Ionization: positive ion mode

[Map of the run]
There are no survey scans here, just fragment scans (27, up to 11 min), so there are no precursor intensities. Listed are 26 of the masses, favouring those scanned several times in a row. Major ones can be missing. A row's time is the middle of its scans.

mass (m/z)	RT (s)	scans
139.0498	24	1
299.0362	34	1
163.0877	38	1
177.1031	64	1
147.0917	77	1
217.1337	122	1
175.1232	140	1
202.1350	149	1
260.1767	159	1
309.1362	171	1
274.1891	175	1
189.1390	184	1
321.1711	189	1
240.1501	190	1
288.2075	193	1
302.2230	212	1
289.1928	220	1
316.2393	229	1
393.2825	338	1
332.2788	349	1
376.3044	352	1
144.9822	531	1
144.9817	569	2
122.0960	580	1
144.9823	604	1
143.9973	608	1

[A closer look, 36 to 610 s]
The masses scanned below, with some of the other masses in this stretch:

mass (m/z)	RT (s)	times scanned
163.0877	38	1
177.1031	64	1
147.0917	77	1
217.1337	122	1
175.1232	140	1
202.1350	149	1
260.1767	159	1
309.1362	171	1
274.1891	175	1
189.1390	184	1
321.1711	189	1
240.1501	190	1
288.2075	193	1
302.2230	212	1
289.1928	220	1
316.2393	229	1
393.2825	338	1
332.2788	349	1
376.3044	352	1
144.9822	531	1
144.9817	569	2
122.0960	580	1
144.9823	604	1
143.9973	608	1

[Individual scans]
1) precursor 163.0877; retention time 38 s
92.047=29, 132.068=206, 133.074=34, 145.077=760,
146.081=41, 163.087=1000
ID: Tentatively 2-(1H-benzimidazol-2-yl)ethanol, OCCc1nc2ccccc2[nH]1 (C9H10N2O, [M+H]+). Confidence 0.66.
Candidates for C9H10N2O [M+H]+, with the chance of each:
2-(1H-benzimidazol-2-yl)ethanol, OCCc1nc2ccccc2[nH]1 66%
2-(1H-pyrrolo[3,2-b]pyridin-2-yl)ethanol, OCCc1cc2ncccc2[nH]1 3%
none of these 31%
Assigned peaks:
133.074 C8H9N2+
145.077 C9H9N2+
163.087 precursor

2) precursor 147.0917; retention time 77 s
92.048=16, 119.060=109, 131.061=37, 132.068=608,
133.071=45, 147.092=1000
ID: Tentatively 2-Ethylbenzimidazole, CCc1nc2ccccc2[nH]1 (C9H10N2, [M+H]+). Confidence 0.64.
Candidates for C9H10N2 [M+H]+, with the chance of each:
2-Ethylbenzimidazole, CCc1nc2ccccc2[nH]1 64%
none of these 36%
Assigned peaks:
119.060 C7H7N2+
131.061 C8H7N2+
147.092 precursor

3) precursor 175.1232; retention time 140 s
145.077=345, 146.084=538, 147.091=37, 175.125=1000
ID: C11H15N2+; most likely C11H14N2 as [M+H]+. No structure assigned. Confidence 0.84.
Candidates, with the chance of each:
6-methyl-2-propyl-1H-benzimidazole, CCCc1nc2ccc(C)cc2[nH]1 as [M+H]+ 17%
1-ethyl-2,3-dimethylbenzimidazol-3-ium, CCn1c(C)[n+](C)c2ccccc21 as [M]+ 3%
none of these 80%
Assigned peaks:
145.077 C9H9N2+
147.091 C9H11N2+
175.125 precursor

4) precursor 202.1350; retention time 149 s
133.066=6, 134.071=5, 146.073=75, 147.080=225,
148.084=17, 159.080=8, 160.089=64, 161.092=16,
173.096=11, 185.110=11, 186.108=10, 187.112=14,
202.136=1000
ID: Precursor loses C4H8 to 146.073. Ranked ion formulas (unconfirmed): C12H16N3+ 0.82. Top candidate: [M+H]+ of C12H15N3. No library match.

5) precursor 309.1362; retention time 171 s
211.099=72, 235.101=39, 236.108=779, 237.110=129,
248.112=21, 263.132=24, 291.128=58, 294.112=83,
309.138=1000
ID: Probably not a sample metabolite as such: nickel adduct ion, NiC16H27O2+. Confidence 0.63.

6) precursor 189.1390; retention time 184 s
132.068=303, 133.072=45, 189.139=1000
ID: C12H17N2+; most likely C12H16N2 as [M+H]+. No structure assigned. A better scan would help confirm this. Confidence 0.93.
Candidates for C12H16N2 [M+H]+, with the chance of each:
2-pentyl-1H-benzimidazole, CCCCCc1nc2ccccc2[nH]1 27%
2-(3-methylbutyl)-1H-benzimidazole, CC(C)CCc1nc2ccccc2[nH]1 5%
none of these 68%

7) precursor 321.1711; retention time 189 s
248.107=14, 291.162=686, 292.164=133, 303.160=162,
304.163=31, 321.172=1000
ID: Likely metal adduct ion. Confidence 0.63.

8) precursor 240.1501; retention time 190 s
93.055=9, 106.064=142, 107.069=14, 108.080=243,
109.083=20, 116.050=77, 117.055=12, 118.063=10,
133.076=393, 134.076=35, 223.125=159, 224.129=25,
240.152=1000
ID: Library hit: Ditolylguanidine; C15H17N3; [M+H]+; Cc1ccccc1NC(=N)Nc1ccccc1C.
Assigned peaks:
106.064 C7H8N+ (*Nc1ccccc1C)
108.080 C7H10N+ (*Nc1ccccc1C)
116.050 C8H6N+
118.063 C8H8N+
133.076 C8H9N2+ (*C(=N)Nc1ccccc1C)
223.125 C15H15N2+

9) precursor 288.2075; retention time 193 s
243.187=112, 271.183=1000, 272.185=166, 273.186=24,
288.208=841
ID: C17H26N3O+; most likely C17H25N3O as [M+H]+. No structure assigned. Confidence 0.97.
Candidates for C17H25N3O [M+H]+, with the chance of each:
NC(=O)CCCCCCCCCc1nc2ccccc2[nH]1 (in silico) 14%
none of these 86%
Assigned peaks:
243.187 C16H23N2+
271.183 C17H23N2O+
288.208 precursor

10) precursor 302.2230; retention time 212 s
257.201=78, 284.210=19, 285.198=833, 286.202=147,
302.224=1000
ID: Formula only (level 4): C18H27N3O, [M+H]+.
Assigned peaks:
257.201 C17H25N2+
285.198 C18H25N2O+
302.224 precursor

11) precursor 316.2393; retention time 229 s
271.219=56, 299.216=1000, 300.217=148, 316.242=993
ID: Ion formula C19H30N3O+; adduct and structure open. A better scan would help confirm this.

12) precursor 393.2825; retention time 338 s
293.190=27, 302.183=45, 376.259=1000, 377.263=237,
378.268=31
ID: No confident formula. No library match.

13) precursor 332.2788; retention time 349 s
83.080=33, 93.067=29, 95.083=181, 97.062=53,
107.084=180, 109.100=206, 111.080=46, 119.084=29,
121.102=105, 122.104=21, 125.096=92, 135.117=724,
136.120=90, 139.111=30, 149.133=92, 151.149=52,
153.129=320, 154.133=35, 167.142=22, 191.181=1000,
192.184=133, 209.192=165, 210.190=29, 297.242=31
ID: C18H38NO4+; most likely C18H34O4 as [M+NH4]+. No structure assigned. Confidence 0.73.
Candidates for C18H34O4 [M+NH4]+, with the chance of each:
CC(C)CC(C)(C#CC(C)(CC(C)C)OCCO)OCCO 49%
2-(2-hydroxyethoxy)ethyl (Z)-tetradec-9-enoate, CCCCC=CCCCCCCCC(=O)OCCOCCO 4%
none of these 47%
Assigned peaks:
107.084 C8H11+
109.100 C8H13+
111.080 C7H11O+
121.102 C9H13+
125.096 C8H13O+
135.117 C10H15+
149.133 C11H17+
151.149 C11H19+
153.129 C10H17O+

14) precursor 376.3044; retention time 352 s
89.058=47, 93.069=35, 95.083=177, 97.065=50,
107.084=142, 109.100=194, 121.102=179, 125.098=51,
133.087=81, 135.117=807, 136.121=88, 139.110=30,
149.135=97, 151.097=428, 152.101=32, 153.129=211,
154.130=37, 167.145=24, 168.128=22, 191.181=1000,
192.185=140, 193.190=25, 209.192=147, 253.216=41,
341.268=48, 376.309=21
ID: Ion formula probably C20H42NO5+. Confidence 0.75.
Assigned peaks:
97.065 C6H9O+
107.084 C8H11+
109.100 C8H13+
121.102 C9H13+
125.098 C8H13O+
135.117 C10H15+
151.097 C6H15O4+
191.181 C14H23+
341.268 C20H37O4+
376.309 precursor

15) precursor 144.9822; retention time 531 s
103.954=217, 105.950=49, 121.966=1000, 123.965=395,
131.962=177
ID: Likely inorganic or metal-containing ion. Confidence 0.80.

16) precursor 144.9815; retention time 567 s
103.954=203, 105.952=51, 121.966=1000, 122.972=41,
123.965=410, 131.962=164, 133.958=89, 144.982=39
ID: Likely inorganic or metal-containing ion. A better scan would help confirm this. Confidence 0.74.

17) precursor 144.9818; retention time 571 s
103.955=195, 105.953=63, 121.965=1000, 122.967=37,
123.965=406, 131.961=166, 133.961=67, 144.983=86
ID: Likely inorganic or metal-containing ion. Confidence 0.80.

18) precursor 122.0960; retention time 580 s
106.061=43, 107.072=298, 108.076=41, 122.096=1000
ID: C8H12N+; most likely C8H11N as [M+H]+. No structure assigned. Confidence 0.99.
Candidates for C8H11N [M+H]+, with the chance of each:
N,N-Dimethylaniline, CN(C)c1ccccc1 30%
N,4-dimethylaniline, CNc1ccc(C)cc1 6%
N,3-dimethylaniline, CNc1cccc(C)c1 3%
N,2-dimethylaniline, CNc1ccccc1C 3%
none of these 58%

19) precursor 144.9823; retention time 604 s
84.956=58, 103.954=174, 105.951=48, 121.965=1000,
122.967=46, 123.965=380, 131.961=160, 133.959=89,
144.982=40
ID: Likely inorganic or metal-containing ion. Confidence 0.80.

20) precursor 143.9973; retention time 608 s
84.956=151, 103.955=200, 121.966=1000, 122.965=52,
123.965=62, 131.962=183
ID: Likely inorganic or metal-containing ion. Confidence 0.80.

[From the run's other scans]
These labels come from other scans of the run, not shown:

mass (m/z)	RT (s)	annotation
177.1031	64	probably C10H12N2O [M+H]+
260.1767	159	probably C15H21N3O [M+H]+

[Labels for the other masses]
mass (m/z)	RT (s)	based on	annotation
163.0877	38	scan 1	tentatively 2-(1H-benzimidazol-2-yl)ethanol, C9H10N2O [M+H]+
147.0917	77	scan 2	tentatively 2-Ethylbenzimidazole, C9H10N2 [M+H]+
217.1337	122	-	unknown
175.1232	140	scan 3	probably C11H14N2 [M+H]+
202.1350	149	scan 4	unknown
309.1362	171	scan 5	probably a nickel adduct ion
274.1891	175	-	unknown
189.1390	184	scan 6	probably C12H16N2 [M+H]+
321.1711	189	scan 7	probably a metal adduct ion
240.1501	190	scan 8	putatively Ditolylguanidine, C15H17N3 [M+H]+, usually a lab contaminant
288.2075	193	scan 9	probably C17H25N3O [M+H]+
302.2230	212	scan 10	probably C18H27N3O [M+H]+
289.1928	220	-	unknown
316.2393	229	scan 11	probably C19H30N3O+
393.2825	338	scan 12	unknown
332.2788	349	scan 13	probably C18H34O4 [M+NH4]+
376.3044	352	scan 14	tentatively C20H42NO5+
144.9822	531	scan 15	probably an inorganic or metal-containing ion
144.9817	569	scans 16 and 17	probably an inorganic or metal-containing ion
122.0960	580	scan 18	probably C8H11N [M+H]+
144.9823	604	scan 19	probably an inorganic or metal-containing ion
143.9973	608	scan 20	probably an inorganic or metal-containing ion